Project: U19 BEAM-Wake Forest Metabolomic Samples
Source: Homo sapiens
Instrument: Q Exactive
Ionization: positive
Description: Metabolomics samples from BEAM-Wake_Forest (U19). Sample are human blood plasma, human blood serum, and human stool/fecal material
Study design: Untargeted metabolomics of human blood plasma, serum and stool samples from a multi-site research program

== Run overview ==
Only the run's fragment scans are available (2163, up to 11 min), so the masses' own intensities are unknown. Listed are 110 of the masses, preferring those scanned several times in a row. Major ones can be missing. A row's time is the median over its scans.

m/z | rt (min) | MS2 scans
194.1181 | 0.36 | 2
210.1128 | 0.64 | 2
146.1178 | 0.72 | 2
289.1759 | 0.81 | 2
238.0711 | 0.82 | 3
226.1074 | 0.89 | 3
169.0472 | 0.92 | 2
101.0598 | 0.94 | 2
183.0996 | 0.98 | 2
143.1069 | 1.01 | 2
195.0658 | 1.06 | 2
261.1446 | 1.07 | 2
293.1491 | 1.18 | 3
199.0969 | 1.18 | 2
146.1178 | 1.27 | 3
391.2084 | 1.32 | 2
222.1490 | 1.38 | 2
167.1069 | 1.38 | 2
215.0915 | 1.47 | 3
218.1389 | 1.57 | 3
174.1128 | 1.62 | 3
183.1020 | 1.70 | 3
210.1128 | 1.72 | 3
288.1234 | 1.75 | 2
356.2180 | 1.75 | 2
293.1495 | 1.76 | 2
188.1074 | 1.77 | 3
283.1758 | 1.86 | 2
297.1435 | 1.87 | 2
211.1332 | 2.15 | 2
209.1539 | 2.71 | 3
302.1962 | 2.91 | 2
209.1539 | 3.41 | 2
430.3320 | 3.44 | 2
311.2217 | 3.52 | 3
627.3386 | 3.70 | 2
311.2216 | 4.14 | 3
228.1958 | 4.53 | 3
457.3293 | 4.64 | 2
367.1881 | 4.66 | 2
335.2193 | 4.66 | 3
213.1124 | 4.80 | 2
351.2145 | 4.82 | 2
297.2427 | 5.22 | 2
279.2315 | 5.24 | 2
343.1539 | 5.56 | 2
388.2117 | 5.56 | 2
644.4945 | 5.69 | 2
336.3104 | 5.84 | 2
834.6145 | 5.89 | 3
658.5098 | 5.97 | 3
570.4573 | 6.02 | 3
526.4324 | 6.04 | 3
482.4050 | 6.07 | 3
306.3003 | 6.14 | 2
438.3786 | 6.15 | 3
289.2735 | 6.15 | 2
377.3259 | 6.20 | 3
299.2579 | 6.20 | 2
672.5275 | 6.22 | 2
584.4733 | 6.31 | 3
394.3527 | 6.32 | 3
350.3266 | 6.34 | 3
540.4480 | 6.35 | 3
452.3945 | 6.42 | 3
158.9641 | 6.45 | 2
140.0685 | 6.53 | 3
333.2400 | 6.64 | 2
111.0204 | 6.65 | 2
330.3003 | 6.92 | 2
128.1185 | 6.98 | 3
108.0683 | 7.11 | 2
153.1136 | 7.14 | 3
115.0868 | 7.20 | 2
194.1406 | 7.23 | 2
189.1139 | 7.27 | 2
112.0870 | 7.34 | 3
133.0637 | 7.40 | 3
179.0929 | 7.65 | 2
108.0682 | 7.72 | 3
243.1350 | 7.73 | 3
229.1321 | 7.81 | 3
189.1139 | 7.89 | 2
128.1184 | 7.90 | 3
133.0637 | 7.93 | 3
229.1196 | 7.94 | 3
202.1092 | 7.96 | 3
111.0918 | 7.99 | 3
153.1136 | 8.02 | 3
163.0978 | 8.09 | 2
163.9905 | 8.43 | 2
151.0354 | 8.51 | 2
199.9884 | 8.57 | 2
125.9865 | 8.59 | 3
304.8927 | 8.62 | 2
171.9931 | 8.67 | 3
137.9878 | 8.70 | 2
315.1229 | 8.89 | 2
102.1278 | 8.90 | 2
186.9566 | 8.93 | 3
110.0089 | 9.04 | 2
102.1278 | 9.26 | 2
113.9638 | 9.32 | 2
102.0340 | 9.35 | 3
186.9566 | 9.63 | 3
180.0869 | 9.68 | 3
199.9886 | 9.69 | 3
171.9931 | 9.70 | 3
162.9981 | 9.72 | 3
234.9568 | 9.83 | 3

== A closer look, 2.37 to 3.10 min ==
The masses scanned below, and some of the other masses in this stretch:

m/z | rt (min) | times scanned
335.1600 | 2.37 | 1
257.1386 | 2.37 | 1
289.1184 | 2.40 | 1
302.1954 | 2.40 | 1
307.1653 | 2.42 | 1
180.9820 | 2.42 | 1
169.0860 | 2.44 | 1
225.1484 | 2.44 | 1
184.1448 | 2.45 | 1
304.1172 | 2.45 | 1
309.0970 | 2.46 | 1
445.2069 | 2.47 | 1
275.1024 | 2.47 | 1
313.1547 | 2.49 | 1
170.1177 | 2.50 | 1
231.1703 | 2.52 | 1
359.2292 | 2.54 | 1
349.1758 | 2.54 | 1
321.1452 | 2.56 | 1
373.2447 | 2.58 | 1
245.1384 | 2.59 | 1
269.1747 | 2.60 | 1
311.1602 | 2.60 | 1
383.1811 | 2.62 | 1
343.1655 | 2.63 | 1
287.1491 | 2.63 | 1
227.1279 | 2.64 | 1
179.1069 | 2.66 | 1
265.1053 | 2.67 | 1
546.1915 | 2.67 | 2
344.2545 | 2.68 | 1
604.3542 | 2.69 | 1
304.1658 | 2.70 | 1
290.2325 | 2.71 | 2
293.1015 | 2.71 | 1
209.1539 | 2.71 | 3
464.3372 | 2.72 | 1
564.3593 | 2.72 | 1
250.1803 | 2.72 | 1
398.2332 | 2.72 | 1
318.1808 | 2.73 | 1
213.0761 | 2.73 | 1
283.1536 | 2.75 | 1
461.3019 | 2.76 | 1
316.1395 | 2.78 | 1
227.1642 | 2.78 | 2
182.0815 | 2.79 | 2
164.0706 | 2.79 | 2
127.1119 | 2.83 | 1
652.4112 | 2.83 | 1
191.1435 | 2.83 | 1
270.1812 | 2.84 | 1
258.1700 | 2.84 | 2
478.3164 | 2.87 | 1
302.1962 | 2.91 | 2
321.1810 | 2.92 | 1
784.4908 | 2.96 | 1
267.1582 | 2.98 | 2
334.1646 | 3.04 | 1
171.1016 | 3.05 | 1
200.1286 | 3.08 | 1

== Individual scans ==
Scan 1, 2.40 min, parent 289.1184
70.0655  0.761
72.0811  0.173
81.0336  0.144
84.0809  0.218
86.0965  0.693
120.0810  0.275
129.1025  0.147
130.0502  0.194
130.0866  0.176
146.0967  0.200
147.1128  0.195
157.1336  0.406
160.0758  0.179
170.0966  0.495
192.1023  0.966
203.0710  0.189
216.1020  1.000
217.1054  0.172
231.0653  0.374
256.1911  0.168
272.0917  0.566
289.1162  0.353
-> Composition C15H17N2O4+; not identified further. Estimated probability 0.97.
Peak formulas, by exact mass:
- 70.0655 = C4H8N+
- 72.0811 = C4H10N+
- 81.0336 = C5H5O+
- 84.0809 = C5H10N+
- 86.0965 = C5H12N+
- 120.0810 = C8H10N+
- 130.0502 = C5H8NO3+
- 130.0866 = C6H12NO2+
- 146.0967 = C10H12N+
- 160.0758 = C10H10NO+
- 170.0966 = C12H12N+
- 192.1023 = C11H14NO2+ loss of C4H3NO2
- 203.0710 = C12H11O3+ loss of C3H6N2O
- 216.1020 = C13H14NO2+ loss of C2H3NO2
- 231.0653 = C13H11O4+ loss of C2H6N2
- 272.0917 = C15H14NO4+ loss of NH3
- 289.1162 = precursor

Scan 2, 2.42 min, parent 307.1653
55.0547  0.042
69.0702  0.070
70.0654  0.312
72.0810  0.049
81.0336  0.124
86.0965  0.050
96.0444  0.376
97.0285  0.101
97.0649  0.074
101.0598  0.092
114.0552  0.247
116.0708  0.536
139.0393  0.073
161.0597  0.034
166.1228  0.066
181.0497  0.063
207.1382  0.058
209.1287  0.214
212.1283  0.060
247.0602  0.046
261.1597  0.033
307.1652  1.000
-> Composition C16H23N2O4+; not identified further. Estimated probability 0.96. Class: Carboxylic acids and derivatives.
Peak formulas, by exact mass:
- 55.0547 = C4H7+
- 69.0702 = C5H9+
- 70.0654 = C4H8N+
- 72.0810 = C4H10N+
- 81.0336 = C5H5O+
- 86.0965 = C5H12N+
- 96.0444 = C5H6NO+
- 97.0285 = C5H5O2+
- 97.0649 = C6H9O+
- 101.0598 = C5H9O2+
- 114.0552 = C5H8NO2+
- 116.0708 = C5H10NO2+
- 139.0393 = C7H7O3+
- 161.0597 = C10H9O2+
- 166.1228 = C10H16NO+
- 181.0497 = C9H9O4+
- 207.1382 = C13H19O2+
- 209.1287 = C11H17N2O2+ loss of C5H6O2
- 212.1283 = C11H18NO3+ loss of C5H5NO
- 261.1597 = C15H21N2O2+ loss of CH2O2
- 307.1652 = precursor

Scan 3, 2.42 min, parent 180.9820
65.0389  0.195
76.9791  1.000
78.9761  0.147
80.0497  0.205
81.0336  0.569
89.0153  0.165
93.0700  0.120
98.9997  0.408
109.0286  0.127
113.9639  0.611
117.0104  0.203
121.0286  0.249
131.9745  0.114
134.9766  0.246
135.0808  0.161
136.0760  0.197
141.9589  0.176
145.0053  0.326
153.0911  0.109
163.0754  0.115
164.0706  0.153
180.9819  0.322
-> Best ion formula, uncertain: C6H7Cl2O2+. Estimated probability 0.50.
Chance of each structure for C6H6Cl2O2 [M+H]+:
- 1,6-dichlorohex-3-ene-2,5-dione, O=C(C=CC(=O)CCl)CCl (25%)
- other (75%)
Peak formulas, by exact mass:
- 65.0389 = C5H5+
- 76.9791 = C2H2ClO+
- 81.0336 = C5H5O+ loss of CH2Cl2O
- 89.0153 = C4H6Cl+ loss of C2HClO2
- 98.9997 = C5H4Cl+ loss of CH3ClO2
- 117.0104 = C5H6ClO+ loss of CHClO
- 134.9766 = C5H5Cl2+ loss of CH2O2
- 145.0053 = C6H6ClO2+ loss of HCl
- 180.9819 = precursor

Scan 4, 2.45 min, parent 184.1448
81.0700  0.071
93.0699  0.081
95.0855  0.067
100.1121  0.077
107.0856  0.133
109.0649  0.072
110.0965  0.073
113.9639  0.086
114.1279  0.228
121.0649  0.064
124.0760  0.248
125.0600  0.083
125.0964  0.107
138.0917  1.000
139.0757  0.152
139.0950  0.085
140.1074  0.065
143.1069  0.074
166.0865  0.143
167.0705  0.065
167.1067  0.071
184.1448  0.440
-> Best ion formula, uncertain: C9H18N3O+. The call may need more than this one scan. Estimated probability 0.74.
Chance of each structure for C9H17N3O [M+H]+:
- CCCCCC1C(=O)N=C(N)N1C (in silico) (10%)
- other (90%)
Peak formulas, by exact mass:
- 81.0700 = C6H9+
- 93.0699 = C7H9+ loss of C2H9N3O
- 95.0855 = C7H11+ loss of C2H7N3O
- 100.1121 = C6H14N+ loss of C3H4N2O
- 107.0856 = C8H11+ loss of CH7N3O
- 109.0649 = C7H9O+ loss of C2H9N3
- 110.0965 = C7H12N+ loss of C2H6N2O
- 114.1279 = C7H16N+ loss of C2H2N2O
- 124.0760 = C7H10NO+ loss of C2H8N2
- 125.0964 = C8H13O+ loss of CH5N3
- 138.0917 = C8H12NO+ loss of CH6N2
- 140.1074 = C8H14NO+ loss of CH4N2
- 184.1448 = precursor

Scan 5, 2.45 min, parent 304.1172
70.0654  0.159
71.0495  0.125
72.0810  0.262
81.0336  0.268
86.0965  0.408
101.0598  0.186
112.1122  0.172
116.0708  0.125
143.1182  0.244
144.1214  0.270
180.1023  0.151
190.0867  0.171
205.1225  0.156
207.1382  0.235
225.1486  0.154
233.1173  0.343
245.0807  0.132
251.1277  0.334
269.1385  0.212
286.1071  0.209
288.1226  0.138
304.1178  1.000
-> Neutral losses: H2O to 286.1071. Small ions: 143.1182 C7H15N2O+, 116.0708 C5H10NO2+, 112.1122 C7H14N+, 101.0598 C5H9O2+, 86.0965 C5H12N+, 81.0336 C5H5O+, 72.0810 C4H10N+, 71.0495 C4H7O+, 70.0654 C4H8N+. Possible markers: 86.0965 (leucine or isoleucine immonium), 70.0654 (proline immonium). No confident formula. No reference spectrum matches.

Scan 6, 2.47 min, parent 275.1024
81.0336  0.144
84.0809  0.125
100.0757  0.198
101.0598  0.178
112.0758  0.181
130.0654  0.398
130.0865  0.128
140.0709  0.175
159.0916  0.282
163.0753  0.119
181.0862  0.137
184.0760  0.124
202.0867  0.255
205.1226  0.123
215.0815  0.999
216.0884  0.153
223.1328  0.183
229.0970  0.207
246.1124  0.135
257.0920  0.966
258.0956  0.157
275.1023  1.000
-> Likely formula C14H14N2O4 ([M+H]+, ion C14H15N2O4+). Estimated probability 0.74.
Peak formulas, by exact mass:
- 81.0336 = C5H5O+
- 84.0809 = C5H10N+
- 100.0757 = C5H10NO+
- 101.0598 = C5H9O2+
- 112.0758 = C6H10NO+
- 130.0654 = C9H8N+
- 140.0709 = C7H10NO2+
- 159.0916 = C10H11N2+
- 163.0753 = C10H11O2+
- 181.0862 = C10H13O3+ loss of C4H2N2O
- 184.0760 = C12H10NO+ loss of C2H5NO3
- 202.0867 = C12H12NO2+ loss of C2H3NO2
- 215.0815 = C12H11N2O2+ loss of C2H4O2
- 229.0970 = C13H13N2O2+ loss of CH2O2
- 257.0920 = C14H13N2O3+ loss of H2O
- 275.1023 = precursor

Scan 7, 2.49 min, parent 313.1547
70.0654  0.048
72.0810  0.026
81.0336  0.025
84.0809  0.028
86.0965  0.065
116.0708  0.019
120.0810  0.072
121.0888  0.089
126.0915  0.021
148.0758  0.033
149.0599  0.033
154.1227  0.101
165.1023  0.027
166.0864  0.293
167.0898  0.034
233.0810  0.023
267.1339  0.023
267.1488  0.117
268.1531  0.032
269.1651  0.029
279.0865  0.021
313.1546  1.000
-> Likely formula C18H20N2O3 ([M+H]+, ion C18H21N2O3+). Estimated probability 0.95. Class: Carboxylic acids and derivatives.
Chance of each structure for C18H20N2O3 [M+H]+:
- Phe-Phe, NC(Cc1ccccc1)C(=O)NC(Cc1ccccc1)C(=O)O (28%)
- other (72%)
Peak formulas, by exact mass:
- 70.0654 = C4H8N+
- 72.0810 = C4H10N+
- 81.0336 = C5H5O+
- 84.0809 = C5H10N+
- 86.0965 = C5H12N+
- 116.0708 = C5H10NO2+
- 120.0810 = C8H10N+
- 121.0888 = C8H11N+•
- 126.0915 = C7H12NO+
- 148.0758 = C9H10NO+
- 149.0599 = C9H9O2+
- 154.1227 = C9H16NO+
- 165.1023 = C9H13N2O+
- 166.0864 = C9H12NO2+
- 267.1488 = C17H19N2O+ loss of CH2O2
- 269.1651 = C17H21N2O+ loss of CO2
- 313.1546 = precursor

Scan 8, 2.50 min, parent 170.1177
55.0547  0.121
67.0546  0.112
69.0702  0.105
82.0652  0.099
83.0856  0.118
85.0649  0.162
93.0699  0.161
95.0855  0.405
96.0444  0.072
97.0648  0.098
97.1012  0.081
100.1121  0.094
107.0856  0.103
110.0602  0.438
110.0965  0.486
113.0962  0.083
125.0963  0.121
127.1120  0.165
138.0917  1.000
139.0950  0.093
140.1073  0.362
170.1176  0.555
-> Composition C9H16NO2+; not identified further. Estimated probability 1.00.
Peak formulas, by exact mass:
- 55.0547 = C4H7+
- 67.0546 = C5H7+
- 69.0702 = C5H9+
- 82.0652 = C5H8N+ loss of C4H8O2
- 83.0856 = C6H11+ loss of C3H5NO2
- 85.0649 = C5H9O+ loss of C4H7NO
- 93.0699 = C7H9+ loss of C2H7NO2
- 95.0855 = C7H11+ loss of C2H5NO2
- 96.0444 = C5H6NO+ loss of C4H10O
- 97.0648 = C6H9O+ loss of C3H7NO
- 97.1012 = C7H13+ loss of C2H3NO2
- 100.1121 = C6H14N+ loss of C3H2O2
- 107.0856 = C8H11+ loss of CH5NO2
- 110.0602 = C6H8NO+ loss of C3H8O
- 110.0965 = C7H12N+ loss of C2H4O2
- 113.0962 = C7H13O+ loss of C2H3NO
- 125.0963 = C8H13O+ loss of CH3NO
- 127.1120 = C8H15O+ loss of HNCO
- 138.0917 = C8H12NO+ loss of CH4O
- 140.1073 = C8H14NO+ loss of CH2O
- 170.1176 = precursor

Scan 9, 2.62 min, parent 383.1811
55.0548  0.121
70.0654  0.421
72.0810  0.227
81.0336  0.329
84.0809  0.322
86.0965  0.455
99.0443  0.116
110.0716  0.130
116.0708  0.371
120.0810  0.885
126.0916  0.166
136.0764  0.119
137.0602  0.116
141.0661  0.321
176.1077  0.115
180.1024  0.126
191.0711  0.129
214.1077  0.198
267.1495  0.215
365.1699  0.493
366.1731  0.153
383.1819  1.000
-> Formula only (level 4): C18H26N2O7, [M+H]+.
Peak formulas, by exact mass:
- 55.0548 = C4H7+
- 70.0654 = C4H8N+
- 72.0810 = C4H10N+
- 81.0336 = C5H5O+
- 84.0809 = C5H10N+
- 86.0965 = C5H12N+
- 99.0443 = C5H7O2+
- 116.0708 = C5H10NO2+
- 120.0810 = C8H10N+
- 126.0916 = C7H12NO+
- 136.0764 = C8H10NO+
- 137.0602 = C8H9O2+
- 141.0661 = C6H9N2O2+
- 176.1077 = C11H14NO+
- 180.1024 = C10H14NO2+
- 191.0711 = C11H11O3+
- 214.1077 = C10H16NO4+
- 267.1495 = C17H19N2O+
- 365.1699 = C18H25N2O6+ loss of H2O
- 383.1819 = precursor

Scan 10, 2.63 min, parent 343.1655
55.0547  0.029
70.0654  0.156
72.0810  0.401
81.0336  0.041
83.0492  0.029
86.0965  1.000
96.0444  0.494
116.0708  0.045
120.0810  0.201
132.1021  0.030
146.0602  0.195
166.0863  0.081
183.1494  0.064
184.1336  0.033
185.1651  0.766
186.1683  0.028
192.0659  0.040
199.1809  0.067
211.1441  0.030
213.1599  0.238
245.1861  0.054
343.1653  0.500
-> C19H23N2O4+ fits the precursor's mass; [M+H]+ of C19H22N2O4. Structure not assigned.
Peak formulas, by exact mass:
- 70.0654 = C4H8N+
- 72.0810 = C4H10N+
- 81.0336 = C5H5O+
- 86.0965 = C5H12N+
- 96.0444 = C5H6NO+
- 116.0708 = C5H10NO2+
- 120.0810 = C8H10N+
- 146.0602 = C9H8NO+
- 166.0863 = C9H12NO2+
- 343.1653 = precursor

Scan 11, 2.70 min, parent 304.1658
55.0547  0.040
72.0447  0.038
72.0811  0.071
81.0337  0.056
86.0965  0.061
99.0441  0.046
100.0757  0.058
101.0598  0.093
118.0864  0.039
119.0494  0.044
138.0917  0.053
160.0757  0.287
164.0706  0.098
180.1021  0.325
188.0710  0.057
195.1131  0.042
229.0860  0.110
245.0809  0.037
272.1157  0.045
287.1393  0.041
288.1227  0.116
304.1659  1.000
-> Best ion formula, uncertain: C16H22N3O3+. Estimated probability 0.57.
Peak formulas, by exact mass:
- 55.0547 = C4H7+
- 72.0447 = C3H6NO+
- 72.0811 = C4H10N+
- 81.0337 = C5H5O+
- 86.0965 = C5H12N+
- 99.0441 = C5H7O2+
- 100.0757 = C5H10NO+
- 101.0598 = C5H9O2+
- 118.0864 = C5H12NO2+
- 119.0494 = C8H7O+
- 138.0917 = C8H12NO+
- 160.0757 = C10H10NO+
- 164.0706 = C9H10NO2+
- 180.1021 = C10H14NO2+
- 188.0710 = C11H10NO2+
- 195.1131 = C10H15N2O2+
- 229.0860 = C14H13O3+ loss of C2H9N3
- 272.1157 = C15H16N2O3+•
- 287.1393 = C16H19N2O3+ loss of NH3
- 304.1659 = precursor

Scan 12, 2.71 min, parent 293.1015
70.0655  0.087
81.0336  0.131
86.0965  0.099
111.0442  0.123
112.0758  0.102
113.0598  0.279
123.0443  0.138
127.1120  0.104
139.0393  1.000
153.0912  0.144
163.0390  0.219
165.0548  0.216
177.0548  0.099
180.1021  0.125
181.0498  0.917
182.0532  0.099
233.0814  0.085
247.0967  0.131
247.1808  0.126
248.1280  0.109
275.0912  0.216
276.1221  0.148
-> Ion C15H17O6+; neutral C15H16O6, RDBE 8; structure open.
Peak formulas, by exact mass:
- 81.0336 = C5H5O+
- 111.0442 = C6H7O2+
- 113.0598 = C6H9O2+
- 123.0443 = C7H7O2+
- 139.0393 = C7H7O3+
- 153.0912 = C9H13O2+
- 163.0390 = C9H7O3+
- 165.0548 = C9H9O3+
- 177.0548 = C10H9O3+
- 181.0498 = C9H9O4+
- 233.0814 = C13H13O4+ loss of C2H4O2
- 247.0967 = C14H15O4+ loss of CH2O2
- 275.0912 = C15H15O5+ loss of H2O

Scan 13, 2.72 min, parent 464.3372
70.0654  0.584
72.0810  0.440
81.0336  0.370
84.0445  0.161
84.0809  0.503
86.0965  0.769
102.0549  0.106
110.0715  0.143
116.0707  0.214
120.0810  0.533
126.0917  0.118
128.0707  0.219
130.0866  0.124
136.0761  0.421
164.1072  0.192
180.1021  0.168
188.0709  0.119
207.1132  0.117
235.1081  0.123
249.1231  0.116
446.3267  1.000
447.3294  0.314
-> Composition C27H46NO5+; not identified further. Estimated probability 0.95.
Peak formulas, by exact mass:
- 70.0654 = C4H8N+
- 72.0810 = C4H10N+
- 81.0336 = C5H5O+
- 84.0445 = C4H6NO+
- 84.0809 = C5H10N+
- 86.0965 = C5H12N+
- 102.0549 = C4H8NO2+
- 116.0707 = C5H10NO2+
- 120.0810 = C8H10N+
- 126.0917 = C7H12NO+
- 128.0707 = C6H10NO2+
- 130.0866 = C6H12NO2+
- 136.0761 = C8H10NO+
- 164.1072 = C10H14NO+
- 180.1021 = C10H14NO2+
- 188.0709 = C11H10NO2+
- 446.3267 = C27H44NO4+ loss of H2O

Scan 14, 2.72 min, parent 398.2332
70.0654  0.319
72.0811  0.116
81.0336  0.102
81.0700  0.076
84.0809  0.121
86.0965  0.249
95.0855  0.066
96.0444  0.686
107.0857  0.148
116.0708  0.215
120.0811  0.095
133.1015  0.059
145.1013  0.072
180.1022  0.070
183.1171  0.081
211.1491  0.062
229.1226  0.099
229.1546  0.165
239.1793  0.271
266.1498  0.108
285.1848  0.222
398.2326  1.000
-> Best ion formula, uncertain: C24H32NO4+. Estimated probability 0.56.
Peak formulas, by exact mass:
- 70.0654 = C4H8N+
- 72.0811 = C4H10N+
- 81.0336 = C5H5O+
- 81.0700 = C6H9+
- 84.0809 = C5H10N+
- 86.0965 = C5H12N+
- 95.0855 = C7H11+
- 96.0444 = C5H6NO+
- 107.0857 = C8H11+
- 116.0708 = C5H10NO2+
- 120.0811 = C8H10N+
- 133.1015 = C10H13+
- 145.1013 = C11H13+
- 180.1022 = C10H14NO2+
- 183.1171 = C14H15+
- 211.1491 = C16H19+
- 229.1226 = C15H17O2+
- 239.1793 = C18H23+
- 285.1848 = C19H25O2+
- 398.2326 = precursor

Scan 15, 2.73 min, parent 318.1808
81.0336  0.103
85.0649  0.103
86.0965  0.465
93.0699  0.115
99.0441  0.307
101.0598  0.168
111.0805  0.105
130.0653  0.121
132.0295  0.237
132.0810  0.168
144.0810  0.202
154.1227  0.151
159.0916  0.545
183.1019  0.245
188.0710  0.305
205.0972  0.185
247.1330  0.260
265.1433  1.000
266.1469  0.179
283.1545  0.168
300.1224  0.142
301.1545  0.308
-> Likely formula C17H23N3O3 ([M+H]+, ion C17H24N3O3+). Estimated probability 0.79.
Chance of each structure for C17H23N3O3 [M+H]+:
- CC(C)CC(NC(=O)C(N)Cc1c[nH]c2ccccc12)C(=O)O (19%)
- tryptophylisoleucine, CCC(C)C(NC(=O)C(N)Cc1c[nH]c2ccccc12)C(=O)O (8%)
- other (73%)
Peak formulas, by exact mass:
- 81.0336 = C5H5O+
- 85.0649 = C5H9O+
- 86.0965 = C5H12N+
- 93.0699 = C7H9+
- 99.0441 = C5H7O2+
- 101.0598 = C5H9O2+
- 111.0805 = C7H11O+
- 130.0653 = C9H8N+
- 132.0810 = C9H10N+
- 144.0810 = C10H10N+
- 154.1227 = C9H16NO+
- 159.0916 = C10H11N2+
- 183.1019 = C10H15O3+
- 188.0710 = C11H10NO2+
- 205.0972 = C11H13N2O2+
- 247.1330 = C15H19O3+ loss of C2H5N3
- 265.1433 = C13H19N3O3+•
- 301.1545 = C17H21N2O3+ loss of NH3

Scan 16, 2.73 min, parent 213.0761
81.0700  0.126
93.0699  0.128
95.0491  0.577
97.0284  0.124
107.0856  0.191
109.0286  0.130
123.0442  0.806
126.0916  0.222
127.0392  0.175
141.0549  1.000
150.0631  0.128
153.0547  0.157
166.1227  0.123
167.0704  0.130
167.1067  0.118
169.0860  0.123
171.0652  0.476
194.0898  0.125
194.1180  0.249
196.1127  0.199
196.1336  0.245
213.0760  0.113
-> Likely formula C10H12O5 ([M+H]+, ion C10H13O5+). Estimated probability 0.74.
Peak formulas, by exact mass:
- 81.0700 = C6H9+
- 93.0699 = C7H9+
- 95.0491 = C6H7O+
- 97.0284 = C5H5O2+
- 107.0856 = C8H11+
- 109.0286 = C6H5O2+
- 123.0442 = C7H7O2+ loss of C3H6O3
- 127.0392 = C6H7O3+ loss of C4H6O2
- 141.0549 = C7H9O3+ loss of C3H4O2
- 153.0547 = C8H9O3+ loss of C2H4O2
- 167.0704 = C9H11O3+ loss of CH2O2
- 169.0860 = C9H13O3+ loss of CO2
- 171.0652 = C8H11O4+ loss of C2H2O
- 213.0760 = precursor

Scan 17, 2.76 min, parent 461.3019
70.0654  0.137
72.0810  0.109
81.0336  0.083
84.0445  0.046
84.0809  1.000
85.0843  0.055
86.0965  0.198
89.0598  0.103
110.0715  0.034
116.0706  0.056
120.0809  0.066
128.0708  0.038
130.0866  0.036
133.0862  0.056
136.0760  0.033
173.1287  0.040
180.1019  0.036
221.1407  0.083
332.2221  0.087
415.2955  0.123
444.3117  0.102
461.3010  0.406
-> Tentative formulas, best first: C26H41N2O5+, score 0.72. Top candidate: [M+H]+ of C26H40N2O5. Assuming C26H41N2O5+: assigned ions: 415.2955 C25H39N2O3+, 332.2221 C20H30NO3+, 120.0809 C8H10N+, 116.0706 C5H10NO2+, 86.0965 C5H12N+, 84.0809 C5H10N+, 84.0445 C4H6NO+, 81.0336 C5H5O+, 72.0810 C4H10N+, 70.0654 C4H8N+. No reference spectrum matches.

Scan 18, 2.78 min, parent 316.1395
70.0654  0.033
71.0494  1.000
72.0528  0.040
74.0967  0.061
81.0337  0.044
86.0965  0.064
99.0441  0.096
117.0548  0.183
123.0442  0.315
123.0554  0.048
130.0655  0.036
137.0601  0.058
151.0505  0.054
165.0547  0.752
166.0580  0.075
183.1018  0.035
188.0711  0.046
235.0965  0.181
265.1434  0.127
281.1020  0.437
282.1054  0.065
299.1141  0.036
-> Likely formula C14H18O7 ([M+NH4]+, ion C14H22NO7+). Estimated probability 0.97.
Peak formulas, by exact mass:
- 71.0494 = C4H7O+
- 81.0337 = C5H5O+
- 99.0441 = C5H7O2+
- 117.0548 = C5H9O3+
- 123.0442 = C7H7O2+
- 137.0601 = C8H9O2+
- 165.0547 = C9H9O3+
- 188.0711 = C11H10NO2+
- 235.0965 = C13H15O4+
- 281.1020 = C14H17O6+ loss of H2O + NH3

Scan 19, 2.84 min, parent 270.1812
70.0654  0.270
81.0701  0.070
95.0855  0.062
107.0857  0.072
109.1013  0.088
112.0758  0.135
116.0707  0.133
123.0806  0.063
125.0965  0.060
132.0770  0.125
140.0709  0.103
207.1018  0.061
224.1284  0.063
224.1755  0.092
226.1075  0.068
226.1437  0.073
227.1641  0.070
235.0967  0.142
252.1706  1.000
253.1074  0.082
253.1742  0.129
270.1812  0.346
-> Best ion formula, uncertain: C13H24N3O3+. Estimated probability 0.83.
Peak formulas, by exact mass:
- 70.0654 = C4H8N+
- 81.0701 = C6H9+
- 95.0855 = C7H11+
- 107.0857 = C8H11+
- 109.1013 = C8H13+
- 112.0758 = C6H10NO+
- 116.0707 = C5H10NO2+
- 123.0806 = C8H11O+
- 125.0965 = C8H13O+
- 132.0770 = C4H10N3O2+
- 140.0709 = C7H10NO2+
- 224.1284 = C12H18NO3+ loss of CH6N2
- 224.1755 = C12H22N3O+ loss of CH2O2
- 226.1437 = C12H20NO3+ loss of CH4N2
- 252.1706 = C13H22N3O2+ loss of H2O
- 270.1812 = precursor

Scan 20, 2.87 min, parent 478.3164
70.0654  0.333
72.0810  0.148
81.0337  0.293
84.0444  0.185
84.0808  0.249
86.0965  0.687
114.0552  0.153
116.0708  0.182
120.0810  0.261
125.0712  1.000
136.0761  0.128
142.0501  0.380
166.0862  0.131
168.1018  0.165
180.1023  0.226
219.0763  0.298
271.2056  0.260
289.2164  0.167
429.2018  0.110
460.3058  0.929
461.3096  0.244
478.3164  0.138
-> Neutral losses: H2O to 460.3058. Small ions: 142.0501 C6H8NO3+, 136.0761 C8H10NO+, 125.0712 C6H9N2O+, 120.0810 C8H10N+, 116.0708 C5H10NO2+, 114.0552 C5H8NO2+, 86.0965 C5H12N+, 84.0808 C5H10N+, 84.0444 C4H6NO+, 81.0337 C5H5O+, 72.0810 C4H10N+, 70.0654 C4H8N+. Possible markers: 120.0810 (phenylalanine immonium), 86.0965 (leucine or isoleucine immonium), 84.0808 (lysine or pipecolate immonium). No confident formula. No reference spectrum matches.

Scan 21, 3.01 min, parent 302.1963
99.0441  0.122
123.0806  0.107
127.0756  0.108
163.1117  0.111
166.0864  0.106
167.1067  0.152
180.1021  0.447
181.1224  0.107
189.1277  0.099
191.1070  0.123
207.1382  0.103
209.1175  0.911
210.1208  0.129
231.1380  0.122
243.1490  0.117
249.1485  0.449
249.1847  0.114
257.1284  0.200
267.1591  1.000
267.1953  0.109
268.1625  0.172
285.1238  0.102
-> Likely formula C15H24O5 ([M+NH4]+, ion C15H28NO5+). Estimated probability 0.97.
Peak formulas, by exact mass:
- 99.0441 = C5H7O2+
- 123.0806 = C8H11O+
- 127.0756 = C7H11O2+
- 163.1117 = C11H15O+
- 166.0864 = C9H12NO2+
- 167.1067 = C10H15O2+
- 181.1224 = C11H17O2+
- 189.1277 = C13H17O+
- 191.1070 = C12H15O2+
- 207.1382 = C13H19O2+
- 209.1175 = C12H17O3+
- 231.1380 = C15H19O2+
- 249.1485 = C15H21O3+ loss of 2 H2O + NH3
- 267.1591 = C15H23O4+ loss of H2O + NH3

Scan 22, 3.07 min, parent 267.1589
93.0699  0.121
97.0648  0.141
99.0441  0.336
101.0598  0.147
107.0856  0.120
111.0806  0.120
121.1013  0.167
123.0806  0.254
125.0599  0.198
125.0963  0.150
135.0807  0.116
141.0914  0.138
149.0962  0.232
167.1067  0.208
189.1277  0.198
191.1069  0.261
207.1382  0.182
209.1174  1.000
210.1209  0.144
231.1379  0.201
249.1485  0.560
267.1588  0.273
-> Elutes with scan 21, and together they fit one molecule, C15H24O5, as [M+NH4]+ there and [M+H-H2O]+ here. So this ion is probably C15H23O4+.
Peak formulas, by exact mass:
- 93.0699 = C7H9+
- 97.0648 = C6H9O+
- 99.0441 = C5H7O2+
- 101.0598 = C5H9O2+
- 107.0856 = C8H11+
- 111.0806 = C7H11O+
- 121.1013 = C9H13+
- 123.0806 = C8H11O+
- 125.0599 = C7H9O2+
- 125.0963 = C8H13O+
- 135.0807 = C9H11O+
- 141.0914 = C8H13O2+
- 149.0962 = C10H13O+
- 167.1067 = C10H15O2+
- 189.1277 = C13H17O+ loss of C2H6O3
- 191.1069 = C12H15O2+ loss of C3H8O2
- 207.1382 = C13H19O2+ loss of C2H4O2
- 209.1174 = C12H17O3+ loss of C3H6O
- 231.1379 = C15H19O2+ loss of 2 H2O
- 249.1485 = C15H21O3+ loss of H2O
- 267.1588 = precursor

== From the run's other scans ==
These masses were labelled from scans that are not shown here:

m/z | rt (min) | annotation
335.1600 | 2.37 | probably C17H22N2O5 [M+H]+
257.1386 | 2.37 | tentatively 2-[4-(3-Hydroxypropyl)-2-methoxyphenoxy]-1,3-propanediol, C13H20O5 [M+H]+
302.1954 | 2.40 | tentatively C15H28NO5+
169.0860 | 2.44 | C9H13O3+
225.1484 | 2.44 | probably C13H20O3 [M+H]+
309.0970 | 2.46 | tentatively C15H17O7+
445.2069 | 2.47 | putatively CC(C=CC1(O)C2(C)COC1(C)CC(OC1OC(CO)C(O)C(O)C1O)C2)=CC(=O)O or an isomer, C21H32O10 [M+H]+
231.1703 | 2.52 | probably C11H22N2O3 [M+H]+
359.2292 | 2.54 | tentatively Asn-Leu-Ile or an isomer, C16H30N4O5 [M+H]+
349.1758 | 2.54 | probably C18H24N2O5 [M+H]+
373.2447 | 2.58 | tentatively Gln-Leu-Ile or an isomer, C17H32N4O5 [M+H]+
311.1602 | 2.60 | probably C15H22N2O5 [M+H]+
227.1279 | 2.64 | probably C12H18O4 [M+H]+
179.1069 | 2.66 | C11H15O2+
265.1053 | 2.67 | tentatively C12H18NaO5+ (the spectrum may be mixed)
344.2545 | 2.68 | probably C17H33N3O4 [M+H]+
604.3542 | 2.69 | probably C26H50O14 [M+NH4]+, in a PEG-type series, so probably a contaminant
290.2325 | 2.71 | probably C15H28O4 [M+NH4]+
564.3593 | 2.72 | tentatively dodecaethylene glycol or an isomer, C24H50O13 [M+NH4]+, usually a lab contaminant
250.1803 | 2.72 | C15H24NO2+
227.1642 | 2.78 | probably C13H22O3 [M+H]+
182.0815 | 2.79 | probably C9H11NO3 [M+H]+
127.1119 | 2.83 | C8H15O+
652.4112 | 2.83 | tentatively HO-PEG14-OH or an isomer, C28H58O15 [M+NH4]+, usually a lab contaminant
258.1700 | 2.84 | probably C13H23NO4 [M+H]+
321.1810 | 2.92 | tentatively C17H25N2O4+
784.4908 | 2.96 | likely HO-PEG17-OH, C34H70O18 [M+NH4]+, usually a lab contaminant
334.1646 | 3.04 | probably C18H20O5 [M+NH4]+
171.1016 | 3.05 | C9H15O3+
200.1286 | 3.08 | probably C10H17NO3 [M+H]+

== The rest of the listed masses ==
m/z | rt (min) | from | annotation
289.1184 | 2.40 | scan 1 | C15H17N2O4+
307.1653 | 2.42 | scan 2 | C16H23N2O4+
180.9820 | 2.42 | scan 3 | tentatively C6H7Cl2O2+
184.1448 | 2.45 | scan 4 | tentatively C9H18N3O+
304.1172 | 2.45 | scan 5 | unassigned
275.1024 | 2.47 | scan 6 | probably C14H14N2O4 [M+H]+
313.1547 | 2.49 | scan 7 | probably C18H20N2O3 [M+H]+
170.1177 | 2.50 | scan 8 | C9H16NO2+
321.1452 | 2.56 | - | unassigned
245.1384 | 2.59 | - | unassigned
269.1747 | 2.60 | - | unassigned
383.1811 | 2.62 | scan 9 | probably C18H26N2O7 [M+H]+
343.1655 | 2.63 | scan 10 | probably C19H22N2O4 [M+H]+
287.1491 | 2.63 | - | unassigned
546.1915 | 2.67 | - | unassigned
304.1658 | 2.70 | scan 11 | tentatively C16H22N3O3+
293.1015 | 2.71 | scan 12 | C15H17O6+
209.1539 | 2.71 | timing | probably [M+H-H2O]+ of the molecule that gives 227.1642 (C13H22O3)
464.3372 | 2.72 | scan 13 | C27H46NO5+
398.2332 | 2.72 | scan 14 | tentatively C24H32NO4+
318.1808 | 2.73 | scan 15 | probably C17H23N3O3 [M+H]+
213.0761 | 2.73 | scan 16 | probably C10H12O5 [M+H]+
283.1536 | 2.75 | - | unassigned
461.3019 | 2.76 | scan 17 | unassigned
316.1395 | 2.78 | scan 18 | probably C14H18O7 [M+NH4]+
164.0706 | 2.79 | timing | probably [M+H-H2O]+ of the molecule that gives 182.0815 (C9H11NO3)
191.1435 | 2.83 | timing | probably [M+H-2H2O]+ of the molecule that gives 227.1642 (C13H22O3)
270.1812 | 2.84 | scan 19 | tentatively C13H24N3O3+
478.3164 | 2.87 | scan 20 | unassigned
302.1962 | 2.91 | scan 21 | probably C15H24O5 [M+NH4]+
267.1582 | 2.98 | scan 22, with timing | probably [M+H-H2O]+ of the molecule that gives 302.1962 (C15H24O5)

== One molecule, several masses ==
- At 2.78 min, 3 masses probably come from one molecule, C13H22O3: 227.1642 [M+H]+, 209.1539 [M+H-H2O]+ and 191.1435 [M+H-2H2O]+.
- At 2.79 min, 2 masses probably come from one molecule, C9H11NO3: 182.0815 [M+H]+ and 164.0706 [M+H-H2O]+.
- At 2.91 min, 2 masses probably come from one molecule, C15H24O5: 302.1962 [M+NH4]+ and 267.1582 [M+H-H2O]+.